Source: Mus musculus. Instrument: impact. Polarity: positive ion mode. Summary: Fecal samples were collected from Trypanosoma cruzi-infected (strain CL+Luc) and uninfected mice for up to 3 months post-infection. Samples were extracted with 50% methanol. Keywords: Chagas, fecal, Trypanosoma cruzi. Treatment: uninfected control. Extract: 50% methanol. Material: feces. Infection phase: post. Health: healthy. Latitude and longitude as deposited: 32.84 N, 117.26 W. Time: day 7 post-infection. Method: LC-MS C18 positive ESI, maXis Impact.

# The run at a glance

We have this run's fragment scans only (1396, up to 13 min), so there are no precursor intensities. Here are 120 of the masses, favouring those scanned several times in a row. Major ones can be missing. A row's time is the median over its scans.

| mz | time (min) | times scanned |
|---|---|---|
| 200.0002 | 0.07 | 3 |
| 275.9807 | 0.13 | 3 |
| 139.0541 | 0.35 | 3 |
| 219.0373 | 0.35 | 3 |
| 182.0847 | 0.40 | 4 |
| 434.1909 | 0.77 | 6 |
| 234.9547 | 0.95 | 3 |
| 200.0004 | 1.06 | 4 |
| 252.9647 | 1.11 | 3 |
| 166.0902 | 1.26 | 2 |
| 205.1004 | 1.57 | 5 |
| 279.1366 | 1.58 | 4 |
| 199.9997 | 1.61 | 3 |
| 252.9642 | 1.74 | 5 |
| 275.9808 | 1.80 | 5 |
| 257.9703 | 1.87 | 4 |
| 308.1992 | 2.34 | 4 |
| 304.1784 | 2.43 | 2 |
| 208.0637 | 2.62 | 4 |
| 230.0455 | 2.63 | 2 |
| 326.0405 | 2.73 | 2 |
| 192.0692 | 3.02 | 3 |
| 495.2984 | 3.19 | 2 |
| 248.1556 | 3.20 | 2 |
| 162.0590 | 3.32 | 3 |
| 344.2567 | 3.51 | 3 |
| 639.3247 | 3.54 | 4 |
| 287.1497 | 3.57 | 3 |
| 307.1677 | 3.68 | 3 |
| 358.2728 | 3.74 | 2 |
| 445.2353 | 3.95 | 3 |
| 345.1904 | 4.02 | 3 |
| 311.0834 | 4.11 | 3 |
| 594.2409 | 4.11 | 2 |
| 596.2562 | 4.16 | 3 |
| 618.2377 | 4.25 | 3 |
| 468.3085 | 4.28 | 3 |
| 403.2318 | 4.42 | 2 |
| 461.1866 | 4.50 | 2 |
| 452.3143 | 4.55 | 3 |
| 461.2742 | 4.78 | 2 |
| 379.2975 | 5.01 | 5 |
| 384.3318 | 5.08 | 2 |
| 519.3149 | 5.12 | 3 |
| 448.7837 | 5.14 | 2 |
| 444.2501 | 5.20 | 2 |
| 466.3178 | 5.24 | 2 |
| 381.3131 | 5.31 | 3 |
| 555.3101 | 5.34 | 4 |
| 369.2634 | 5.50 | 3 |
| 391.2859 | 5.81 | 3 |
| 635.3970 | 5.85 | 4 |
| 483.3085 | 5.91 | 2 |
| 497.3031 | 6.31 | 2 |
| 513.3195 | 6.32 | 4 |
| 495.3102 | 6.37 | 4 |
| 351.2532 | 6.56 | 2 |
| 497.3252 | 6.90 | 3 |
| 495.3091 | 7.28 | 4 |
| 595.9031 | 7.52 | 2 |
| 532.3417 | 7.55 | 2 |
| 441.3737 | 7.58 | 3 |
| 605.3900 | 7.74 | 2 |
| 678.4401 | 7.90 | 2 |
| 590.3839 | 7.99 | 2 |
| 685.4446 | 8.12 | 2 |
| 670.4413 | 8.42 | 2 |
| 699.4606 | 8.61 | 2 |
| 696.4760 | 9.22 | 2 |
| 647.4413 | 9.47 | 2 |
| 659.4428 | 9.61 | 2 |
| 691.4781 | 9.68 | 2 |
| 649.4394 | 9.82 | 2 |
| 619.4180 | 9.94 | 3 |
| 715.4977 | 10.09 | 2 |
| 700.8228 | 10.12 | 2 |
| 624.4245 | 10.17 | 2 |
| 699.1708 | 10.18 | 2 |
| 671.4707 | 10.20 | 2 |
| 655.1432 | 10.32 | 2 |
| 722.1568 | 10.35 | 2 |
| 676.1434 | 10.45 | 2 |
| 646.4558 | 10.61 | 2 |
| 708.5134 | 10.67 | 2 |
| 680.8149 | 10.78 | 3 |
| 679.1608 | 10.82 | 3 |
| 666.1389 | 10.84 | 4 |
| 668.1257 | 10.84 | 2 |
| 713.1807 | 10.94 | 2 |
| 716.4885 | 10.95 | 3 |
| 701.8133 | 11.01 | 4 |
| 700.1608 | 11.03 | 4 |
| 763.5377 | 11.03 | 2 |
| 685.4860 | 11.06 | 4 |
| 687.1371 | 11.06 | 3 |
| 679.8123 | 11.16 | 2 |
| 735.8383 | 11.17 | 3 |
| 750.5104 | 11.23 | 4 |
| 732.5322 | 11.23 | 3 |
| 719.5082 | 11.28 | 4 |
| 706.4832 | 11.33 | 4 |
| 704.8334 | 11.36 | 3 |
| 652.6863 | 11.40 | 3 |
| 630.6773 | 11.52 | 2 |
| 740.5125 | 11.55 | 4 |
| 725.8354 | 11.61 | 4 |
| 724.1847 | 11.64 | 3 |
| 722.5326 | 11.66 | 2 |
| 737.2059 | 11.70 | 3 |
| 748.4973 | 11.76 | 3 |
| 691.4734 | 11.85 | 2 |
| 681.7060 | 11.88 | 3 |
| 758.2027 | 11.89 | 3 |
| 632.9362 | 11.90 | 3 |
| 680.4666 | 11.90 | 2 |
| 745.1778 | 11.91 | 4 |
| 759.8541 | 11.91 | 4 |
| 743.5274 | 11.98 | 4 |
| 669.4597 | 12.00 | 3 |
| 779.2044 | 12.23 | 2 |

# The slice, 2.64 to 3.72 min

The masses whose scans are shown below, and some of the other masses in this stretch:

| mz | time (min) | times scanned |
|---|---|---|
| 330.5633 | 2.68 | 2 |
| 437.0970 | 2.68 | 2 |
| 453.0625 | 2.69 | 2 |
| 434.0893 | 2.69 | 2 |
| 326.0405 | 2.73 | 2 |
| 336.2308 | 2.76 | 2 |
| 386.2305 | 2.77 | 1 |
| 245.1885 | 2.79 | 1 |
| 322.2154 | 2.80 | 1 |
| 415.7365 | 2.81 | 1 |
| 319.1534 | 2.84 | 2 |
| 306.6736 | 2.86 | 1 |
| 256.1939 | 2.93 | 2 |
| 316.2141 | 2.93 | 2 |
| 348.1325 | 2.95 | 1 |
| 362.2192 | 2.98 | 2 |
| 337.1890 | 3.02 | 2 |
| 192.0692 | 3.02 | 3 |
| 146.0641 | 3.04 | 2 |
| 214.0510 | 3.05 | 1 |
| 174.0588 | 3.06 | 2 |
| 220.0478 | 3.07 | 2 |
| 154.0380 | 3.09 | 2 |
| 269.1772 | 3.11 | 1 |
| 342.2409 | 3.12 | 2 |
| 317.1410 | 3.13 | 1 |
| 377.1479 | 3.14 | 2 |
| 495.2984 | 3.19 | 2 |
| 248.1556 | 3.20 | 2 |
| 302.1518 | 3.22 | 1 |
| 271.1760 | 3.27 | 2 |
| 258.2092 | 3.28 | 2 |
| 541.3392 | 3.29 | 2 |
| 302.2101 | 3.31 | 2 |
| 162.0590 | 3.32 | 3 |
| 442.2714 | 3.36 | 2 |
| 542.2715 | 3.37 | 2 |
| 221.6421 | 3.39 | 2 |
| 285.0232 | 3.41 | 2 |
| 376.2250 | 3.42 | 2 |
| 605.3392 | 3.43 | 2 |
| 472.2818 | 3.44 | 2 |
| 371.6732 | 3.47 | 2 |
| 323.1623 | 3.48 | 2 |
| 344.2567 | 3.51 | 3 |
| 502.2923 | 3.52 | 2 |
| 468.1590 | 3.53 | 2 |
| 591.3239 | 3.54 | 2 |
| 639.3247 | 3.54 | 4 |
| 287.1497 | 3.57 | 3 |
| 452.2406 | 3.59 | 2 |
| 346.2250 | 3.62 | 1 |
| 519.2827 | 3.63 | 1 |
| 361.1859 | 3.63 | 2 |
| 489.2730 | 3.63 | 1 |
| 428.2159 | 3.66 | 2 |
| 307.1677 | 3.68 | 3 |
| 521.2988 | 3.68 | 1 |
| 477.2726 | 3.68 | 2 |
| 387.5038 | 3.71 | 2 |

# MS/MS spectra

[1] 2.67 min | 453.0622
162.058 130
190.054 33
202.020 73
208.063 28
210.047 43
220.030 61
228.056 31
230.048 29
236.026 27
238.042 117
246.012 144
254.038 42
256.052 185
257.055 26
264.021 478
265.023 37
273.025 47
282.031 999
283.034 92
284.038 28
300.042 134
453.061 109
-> Candidate ion formulas, none certain: C18H17N2O10S+ 0.24.

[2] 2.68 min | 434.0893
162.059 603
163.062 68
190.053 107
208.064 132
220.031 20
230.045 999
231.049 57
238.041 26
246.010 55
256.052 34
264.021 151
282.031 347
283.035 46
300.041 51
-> Candidate ion formulas, none certain: C15H20N3O10S+ 0.33.

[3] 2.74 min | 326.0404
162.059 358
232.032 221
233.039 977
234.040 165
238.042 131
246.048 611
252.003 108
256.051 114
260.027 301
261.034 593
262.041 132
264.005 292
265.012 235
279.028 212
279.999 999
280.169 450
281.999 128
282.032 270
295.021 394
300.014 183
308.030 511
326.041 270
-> The ion is C11H12N5O3S2+.

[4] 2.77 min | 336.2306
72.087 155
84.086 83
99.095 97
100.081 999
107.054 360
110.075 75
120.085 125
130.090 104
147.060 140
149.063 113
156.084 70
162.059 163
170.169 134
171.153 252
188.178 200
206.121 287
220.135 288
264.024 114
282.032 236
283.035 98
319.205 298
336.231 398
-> The ion is C18H30N3O3+. This scan alone may not settle the call. Some main peaks are unassigned, so the spectrum may be mixed.

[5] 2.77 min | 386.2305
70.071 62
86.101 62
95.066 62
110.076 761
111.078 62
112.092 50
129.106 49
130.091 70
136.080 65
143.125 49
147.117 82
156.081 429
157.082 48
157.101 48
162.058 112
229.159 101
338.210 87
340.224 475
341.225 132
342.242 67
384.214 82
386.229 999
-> Ion formula probably C18H32N3O6+. This scan alone may not settle the call.
Assigned peaks: 147.117 = C11H15+; 156.081 = C11H10N+; 229.159 = C16H21O+; 338.210 = C17H28N3O4+; 340.224 = C17H30N3O4+; 342.242 = C17H32N3O4+; 386.229 = C18H32N3O6+ (precursor)

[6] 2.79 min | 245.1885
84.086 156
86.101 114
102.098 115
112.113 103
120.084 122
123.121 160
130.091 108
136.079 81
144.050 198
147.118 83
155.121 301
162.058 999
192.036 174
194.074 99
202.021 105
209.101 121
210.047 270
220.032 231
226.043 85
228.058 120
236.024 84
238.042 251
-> Ion formula probably C12H25N2O3+. This scan alone may not settle the call. Some main peaks are unassigned, so the spectrum may be mixed.

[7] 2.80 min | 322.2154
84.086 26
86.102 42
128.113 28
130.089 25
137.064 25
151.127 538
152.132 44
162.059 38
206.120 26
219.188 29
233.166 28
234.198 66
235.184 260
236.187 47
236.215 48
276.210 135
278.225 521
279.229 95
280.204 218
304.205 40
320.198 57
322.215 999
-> Neutral losses: C2H2O to 280.204, CO2 to 278.225, CH2O2 to 276.210.

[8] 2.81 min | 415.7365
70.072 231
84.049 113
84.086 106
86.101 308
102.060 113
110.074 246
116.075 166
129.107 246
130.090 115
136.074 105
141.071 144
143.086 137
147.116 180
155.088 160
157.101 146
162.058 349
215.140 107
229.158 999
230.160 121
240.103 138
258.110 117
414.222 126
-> Unassigned.

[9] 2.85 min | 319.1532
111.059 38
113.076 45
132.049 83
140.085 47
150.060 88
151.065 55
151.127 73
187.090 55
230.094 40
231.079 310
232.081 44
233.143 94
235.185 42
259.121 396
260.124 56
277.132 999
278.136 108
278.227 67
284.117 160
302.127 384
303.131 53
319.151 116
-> Ion formula probably C14H19N6O3+. This scan alone may not settle the call.
Assigned peaks: 230.094 = C12H12N3O2+; 231.079 = C12H11N2O3+; 259.121 = C13H15N4O2+; 277.132 = C13H17N4O3+; 284.117 = C14H14N5O2+; 302.127 = C14H16N5O3+; 319.151 = C14H19N6O3+ (precursor)

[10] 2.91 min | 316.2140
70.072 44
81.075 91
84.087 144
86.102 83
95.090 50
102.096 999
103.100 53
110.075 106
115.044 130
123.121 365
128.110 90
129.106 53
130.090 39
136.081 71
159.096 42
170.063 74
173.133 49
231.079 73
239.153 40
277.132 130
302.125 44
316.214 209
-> Ion formula probably C16H30NO5+. This scan alone may not settle the call. Some main peaks are unassigned, so the spectrum may be mixed.

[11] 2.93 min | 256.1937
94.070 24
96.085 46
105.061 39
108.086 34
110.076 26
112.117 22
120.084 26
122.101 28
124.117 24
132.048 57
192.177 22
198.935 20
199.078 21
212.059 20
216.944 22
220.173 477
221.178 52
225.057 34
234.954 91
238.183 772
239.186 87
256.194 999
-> C14H26NO3+; most likely C14H25NO3 as [M+H]+. No structure assigned. This scan alone may not settle the call.
Assigned peaks: 220.173 = C14H22NO+; 238.183 = C14H24NO2+; 256.194 = C14H26NO3+ (precursor)

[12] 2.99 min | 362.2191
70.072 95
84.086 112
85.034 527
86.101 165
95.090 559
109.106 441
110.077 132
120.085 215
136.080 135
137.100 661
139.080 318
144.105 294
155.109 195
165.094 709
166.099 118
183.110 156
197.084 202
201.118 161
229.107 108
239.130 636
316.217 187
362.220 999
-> Ion formula probably C17H32NO7+. Some main peaks are unassigned, so the spectrum may be mixed.

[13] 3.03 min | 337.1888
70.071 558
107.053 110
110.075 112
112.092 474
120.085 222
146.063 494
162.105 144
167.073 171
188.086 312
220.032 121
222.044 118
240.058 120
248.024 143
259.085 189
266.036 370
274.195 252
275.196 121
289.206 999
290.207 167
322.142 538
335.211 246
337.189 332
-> Probably not a sample metabolite as such: calcium adduct ion, CaC18H33OS+.

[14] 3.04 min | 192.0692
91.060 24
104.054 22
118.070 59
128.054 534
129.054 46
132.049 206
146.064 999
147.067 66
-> Tentatively N-acetyl-dl-methionine, CSCCC(NC(C)=O)C(=O)O (C7H13NO3S, [M+H]+). Likely class: Carboxylic acids and derivatives.
Ranked candidates for C7H13NO3S [M+H]+: N-acetyl-dl-methionine, CSCCC(NC(C)=O)C(=O)O, p=0.52; CC(=O)CNC(CCS)C(=O)O, p=0.05; none of these, p=0.43
Assigned peaks: 118.070 = C5H12NS+; 128.054 = C6H10NS+; 132.049 = C5H10NOS+; 146.064 = C6H12NOS+

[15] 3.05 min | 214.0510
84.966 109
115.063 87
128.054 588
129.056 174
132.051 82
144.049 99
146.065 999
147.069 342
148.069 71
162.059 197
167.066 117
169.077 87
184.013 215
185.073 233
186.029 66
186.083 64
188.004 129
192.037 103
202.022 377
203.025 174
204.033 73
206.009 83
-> Appears at about the same time as scan 14, and the two masses fit one molecule, C7H13NO3S, as [M+H]+ there and [M+Na]+ here. That would make the ion C7H13NNaO3S+.

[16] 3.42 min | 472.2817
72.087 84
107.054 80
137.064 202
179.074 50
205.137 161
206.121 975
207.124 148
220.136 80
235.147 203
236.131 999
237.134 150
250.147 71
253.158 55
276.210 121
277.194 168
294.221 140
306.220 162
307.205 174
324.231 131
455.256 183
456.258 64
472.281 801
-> Ion formula probably C26H38N3O5+.
Ranked candidates for C26H37N3O5 [M+H]+: COc1cc(CCC(=O)NCCCN(CCCCN)C(=O)CCc2ccc(O)cc2)ccc1O (in silico), p=0.07; COc1cc(CCC(=O)NCCCCNCCCNC(=O)CCc2ccc(O)cc2)ccc1O (in silico), p=0.03; none of these, p=0.90
Assigned peaks: 205.137 = C12H17N2O+; 220.136 = C13H18NO2+; 235.147 = C13H19N2O2+; 236.131 = C13H18NO3+; 250.147 = C14H20NO3+; 253.158 = C13H21N2O3+; 294.221 = C16H28N3O2+; 306.220 = C17H28N3O2+; 324.231 = C17H30N3O3+; 455.256 = C26H35N2O5+; 472.281 = C26H38N3O5+ (precursor)

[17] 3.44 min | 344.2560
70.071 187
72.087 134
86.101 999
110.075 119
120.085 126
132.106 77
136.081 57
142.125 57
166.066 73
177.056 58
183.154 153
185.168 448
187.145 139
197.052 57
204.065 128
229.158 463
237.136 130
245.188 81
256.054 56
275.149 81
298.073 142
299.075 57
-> C17H34N3O4+; most likely C17H33N3O4 as [M+H]+. No structure assigned. Some main peaks are unassigned, so the spectrum may be mixed.

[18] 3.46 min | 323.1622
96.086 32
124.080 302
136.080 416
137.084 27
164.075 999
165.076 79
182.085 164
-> The ion is C16H23N2O5+. This scan alone may not settle the call. Some main peaks are unassigned, so the spectrum may be mixed.

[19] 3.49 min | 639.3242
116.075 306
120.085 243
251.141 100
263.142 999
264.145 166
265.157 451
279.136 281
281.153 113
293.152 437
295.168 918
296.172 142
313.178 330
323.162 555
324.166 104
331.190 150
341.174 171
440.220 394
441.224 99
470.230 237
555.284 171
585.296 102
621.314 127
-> Ion formula probably C30H47N4O11+.
Ranked candidates for C30H46N4O11 [M+H]+: CC(C)CC(NC(=O)C(NCC(=O)C(O)C(O)C(O)CO)C(C)O)C(=O)NC(Cc1ccccc1)C(=O)N1CCCC1C(=O)O (in silico), p=0.14; none of these, p=0.86
Assigned peaks: 251.141 = C13H19N2O3+; 263.142 = C14H19N2O3+; 265.157 = C14H21N2O3+; 279.136 = C14H19N2O4+; 293.152 = C15H21N2O4+; 295.168 = C15H23N2O4+; 313.178 = C15H25N2O5+; 323.162 = C16H23N2O5+; 585.296 = C30H41N4O8+; 621.314 = C30H45N4O10+

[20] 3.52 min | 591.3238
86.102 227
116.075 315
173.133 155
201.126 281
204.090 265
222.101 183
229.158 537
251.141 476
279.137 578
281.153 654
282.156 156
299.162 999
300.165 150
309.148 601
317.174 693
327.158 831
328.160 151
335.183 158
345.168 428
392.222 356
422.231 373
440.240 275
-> C26H47N4O11+; most likely C26H46N4O11 as [M+H]+. No structure assigned.
Assigned peaks: 173.133 = C13H17+; 201.126 = C9H17N2O3+; 229.158 = C11H21N2O3+; 251.141 = C13H19N2O3+; 299.162 = C14H23N2O5+; 327.158 = C15H23N2O6+; 335.183 = C14H27N2O7+; 345.168 = C15H25N2O7+; 440.240 = C21H34N3O7+

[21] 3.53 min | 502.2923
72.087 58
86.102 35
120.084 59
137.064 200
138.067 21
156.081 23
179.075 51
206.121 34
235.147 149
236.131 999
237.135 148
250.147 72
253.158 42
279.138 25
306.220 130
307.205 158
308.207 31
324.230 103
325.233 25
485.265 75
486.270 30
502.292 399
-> Ion formula probably C27H40N3O6+.
Ranked candidates for C27H39N3O6 [M+H]+: COc1cc(CCC(=O)NCCCN(CCCCN)C(=O)CCc2ccc(O)c(OC)c2)ccc1O (in silico), p=0.09; COc1cc(CCC(=O)NCCCCNCCCNC(=O)CCc2ccc(O)c(OC)c2)ccc1O (in silico), p=0.04; none of these, p=0.87
Assigned peaks: 236.131 = C13H18NO3+; 306.220 = C17H28N3O2+; 324.230 = C17H30N3O3+; 485.265 = C27H37N2O6+; 502.292 = C27H40N3O6+ (precursor)

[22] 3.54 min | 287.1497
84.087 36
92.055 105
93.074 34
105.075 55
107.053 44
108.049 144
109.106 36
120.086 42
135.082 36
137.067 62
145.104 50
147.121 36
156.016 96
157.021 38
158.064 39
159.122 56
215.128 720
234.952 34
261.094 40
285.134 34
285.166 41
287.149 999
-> C12H24NaO6+; most likely C12H24O6 as [M+Na]+. No structure assigned. This scan alone may not settle the call.
Ranked candidates for C12H24O6 [M+Na]+: 3-[2-[2-(2-propoxyethoxy)ethoxy]ethoxy]propanoic acid, CCCOCCOCCOCCOCCC(=O)O, p=0.39; none of these, p=0.61
Assigned peaks: 135.082 = C9H11O+; 287.149 = C12H24NaO6+ (precursor)

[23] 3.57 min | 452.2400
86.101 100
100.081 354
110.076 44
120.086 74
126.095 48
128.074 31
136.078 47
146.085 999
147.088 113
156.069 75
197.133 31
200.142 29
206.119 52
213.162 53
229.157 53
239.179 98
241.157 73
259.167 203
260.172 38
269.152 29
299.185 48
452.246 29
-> C22H34N3O7+; most likely C22H33N3O7 as [M+H]+. No structure assigned.
Assigned peaks: 206.119 = C12H16NO2+; 213.162 = C11H21N2O2+; 229.157 = C11H21N2O3+; 241.157 = C12H21N2O3+; 259.167 = C12H23N2O4+; 452.246 = C22H34N3O7+ (precursor)

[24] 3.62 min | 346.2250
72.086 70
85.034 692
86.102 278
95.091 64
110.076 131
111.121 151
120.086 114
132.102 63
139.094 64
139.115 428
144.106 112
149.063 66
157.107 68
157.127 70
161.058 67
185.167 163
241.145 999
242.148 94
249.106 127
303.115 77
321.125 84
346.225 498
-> Ion formula probably C17H32NO6+. Some main peaks are unassigned, so the spectrum may be mixed.

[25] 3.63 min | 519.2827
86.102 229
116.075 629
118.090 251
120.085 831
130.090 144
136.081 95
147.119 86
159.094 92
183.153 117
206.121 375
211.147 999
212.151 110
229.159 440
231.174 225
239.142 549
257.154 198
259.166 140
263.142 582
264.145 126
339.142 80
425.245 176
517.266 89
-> C26H39N4O7+; most likely C26H38N4O7 as [M+H]+. No structure assigned.
Assigned peaks: 147.119 = C11H15+; 159.094 = C10H11N2+; 206.121 = C12H16NO2+; 211.147 = C11H19N2O2+; 239.142 = C12H19N2O3+; 257.154 = C17H21O2+; 259.166 = C12H23N2O4+

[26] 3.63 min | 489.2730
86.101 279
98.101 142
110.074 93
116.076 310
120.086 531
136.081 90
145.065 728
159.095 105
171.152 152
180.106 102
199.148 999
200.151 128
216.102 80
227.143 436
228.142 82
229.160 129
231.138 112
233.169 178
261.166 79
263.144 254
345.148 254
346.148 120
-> Ion formula probably C25H37N4O6+.
Assigned peaks: 199.148 = C15H19+; 216.102 = C13H14NO2+; 227.143 = C16H19O+; 229.160 = C16H21O+; 261.166 = C20H21+; 263.144 = C19H19O+; 346.148 = C22H20NO3+

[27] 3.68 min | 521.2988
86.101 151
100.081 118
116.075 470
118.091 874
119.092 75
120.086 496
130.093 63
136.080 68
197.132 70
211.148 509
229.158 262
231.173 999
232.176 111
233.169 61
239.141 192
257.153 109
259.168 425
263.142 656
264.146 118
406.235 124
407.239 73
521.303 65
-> Ion formula probably C26H41N4O7+.
Assigned peaks: 197.132 = C15H17+; 211.148 = C16H19+; 229.158 = C11H21N2O3+; 231.173 = C11H23N2O3+; 239.141 = C12H19N2O3+; 259.168 = C12H23N2O4+; 263.142 = C14H19N2O3+; 406.235 = C21H32N3O5+; 407.239 = C25H31N2O3+; 521.303 = C26H41N4O7+ (precursor)

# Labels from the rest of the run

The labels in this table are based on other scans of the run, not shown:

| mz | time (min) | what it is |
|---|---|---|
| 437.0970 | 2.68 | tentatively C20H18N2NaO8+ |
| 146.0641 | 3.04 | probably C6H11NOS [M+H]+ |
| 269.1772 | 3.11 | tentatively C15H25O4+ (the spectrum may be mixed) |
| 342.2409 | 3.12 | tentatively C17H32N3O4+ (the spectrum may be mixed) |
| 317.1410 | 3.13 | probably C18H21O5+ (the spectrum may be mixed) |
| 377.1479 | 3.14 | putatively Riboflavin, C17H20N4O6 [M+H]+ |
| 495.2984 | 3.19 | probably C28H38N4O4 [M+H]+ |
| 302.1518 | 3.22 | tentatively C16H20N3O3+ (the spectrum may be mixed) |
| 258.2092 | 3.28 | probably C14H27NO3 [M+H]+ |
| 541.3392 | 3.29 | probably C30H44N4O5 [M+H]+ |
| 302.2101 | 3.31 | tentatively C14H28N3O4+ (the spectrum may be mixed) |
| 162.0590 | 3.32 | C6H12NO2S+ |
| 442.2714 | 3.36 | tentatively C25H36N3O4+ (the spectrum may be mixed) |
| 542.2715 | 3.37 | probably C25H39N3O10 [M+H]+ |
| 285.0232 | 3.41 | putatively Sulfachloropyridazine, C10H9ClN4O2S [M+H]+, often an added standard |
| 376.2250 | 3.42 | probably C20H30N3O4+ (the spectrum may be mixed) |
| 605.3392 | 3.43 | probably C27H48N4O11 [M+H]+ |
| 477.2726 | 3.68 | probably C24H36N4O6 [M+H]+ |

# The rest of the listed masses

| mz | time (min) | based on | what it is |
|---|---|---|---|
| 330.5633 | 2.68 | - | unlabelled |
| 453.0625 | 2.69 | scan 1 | unlabelled |
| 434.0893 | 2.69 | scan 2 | unlabelled |
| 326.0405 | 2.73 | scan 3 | probably C11H12N5O3S2+ |
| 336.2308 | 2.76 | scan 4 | probably C18H30N3O3+ (the spectrum may be mixed) |
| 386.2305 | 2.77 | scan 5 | tentatively C18H32N3O6+ |
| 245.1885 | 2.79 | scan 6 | tentatively C12H25N2O3+ (the spectrum may be mixed) |
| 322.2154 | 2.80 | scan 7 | unlabelled |
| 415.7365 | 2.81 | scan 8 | unlabelled |
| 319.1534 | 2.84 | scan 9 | tentatively C14H19N6O3+ |
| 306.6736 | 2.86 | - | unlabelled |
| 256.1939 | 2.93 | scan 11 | probably C14H25NO3 [M+H]+ |
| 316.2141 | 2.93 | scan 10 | tentatively C16H30NO5+ (the spectrum may be mixed) |
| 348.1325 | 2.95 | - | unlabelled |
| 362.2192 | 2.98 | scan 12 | tentatively C17H32NO7+ (the spectrum may be mixed) |
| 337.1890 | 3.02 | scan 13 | probably a calcium adduct ion |
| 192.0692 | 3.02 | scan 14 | tentatively N-acetyl-dl-methionine, C7H13NO3S [M+H]+ |
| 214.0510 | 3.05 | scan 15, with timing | probably [M+Na]+ of the molecule that gives 192.0692 (tentatively N-acetyl-dl-methionine) |
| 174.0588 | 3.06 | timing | probably [M+H-H2O]+ of the molecule that gives 192.0692 (tentatively N-acetyl-dl-methionine) |
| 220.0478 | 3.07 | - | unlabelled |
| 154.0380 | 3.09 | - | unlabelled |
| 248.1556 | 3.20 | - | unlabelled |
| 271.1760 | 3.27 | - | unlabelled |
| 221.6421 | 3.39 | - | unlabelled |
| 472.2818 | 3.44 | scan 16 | tentatively C26H38N3O5+ |
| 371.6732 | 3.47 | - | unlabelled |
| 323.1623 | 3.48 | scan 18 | probably C16H23N2O5+ (the spectrum may be mixed) |
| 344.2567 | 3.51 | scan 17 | probably C17H33N3O4 [M+H]+ (the spectrum may be mixed) |
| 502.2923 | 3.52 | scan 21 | tentatively C27H40N3O6+ |
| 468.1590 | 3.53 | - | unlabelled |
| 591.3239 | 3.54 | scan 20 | probably C26H46N4O11 [M+H]+ |
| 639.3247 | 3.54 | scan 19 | tentatively C30H47N4O11+ |
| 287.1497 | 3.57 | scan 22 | probably C12H24O6 [M+Na]+, in a PEG-type series, so probably a contaminant |
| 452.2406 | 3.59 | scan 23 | probably C22H33N3O7 [M+H]+ |
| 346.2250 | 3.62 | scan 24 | tentatively C17H32NO6+ (the spectrum may be mixed) |
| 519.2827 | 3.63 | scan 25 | probably C26H38N4O7 [M+H]+ |
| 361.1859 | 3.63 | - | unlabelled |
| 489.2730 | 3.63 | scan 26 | tentatively C25H37N4O6+ |
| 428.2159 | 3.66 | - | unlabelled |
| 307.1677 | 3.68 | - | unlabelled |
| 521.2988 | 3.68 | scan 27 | tentatively C26H41N4O7+ |
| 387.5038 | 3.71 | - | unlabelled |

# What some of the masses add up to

- At 3.02 min, 3 masses probably come from one molecule, tentatively N-acetyl-dl-methionine (C7H13NO3S): 192.0692 [M+H]+, 214.0510 [M+Na]+ and 174.0588 [M+H-H2O]+.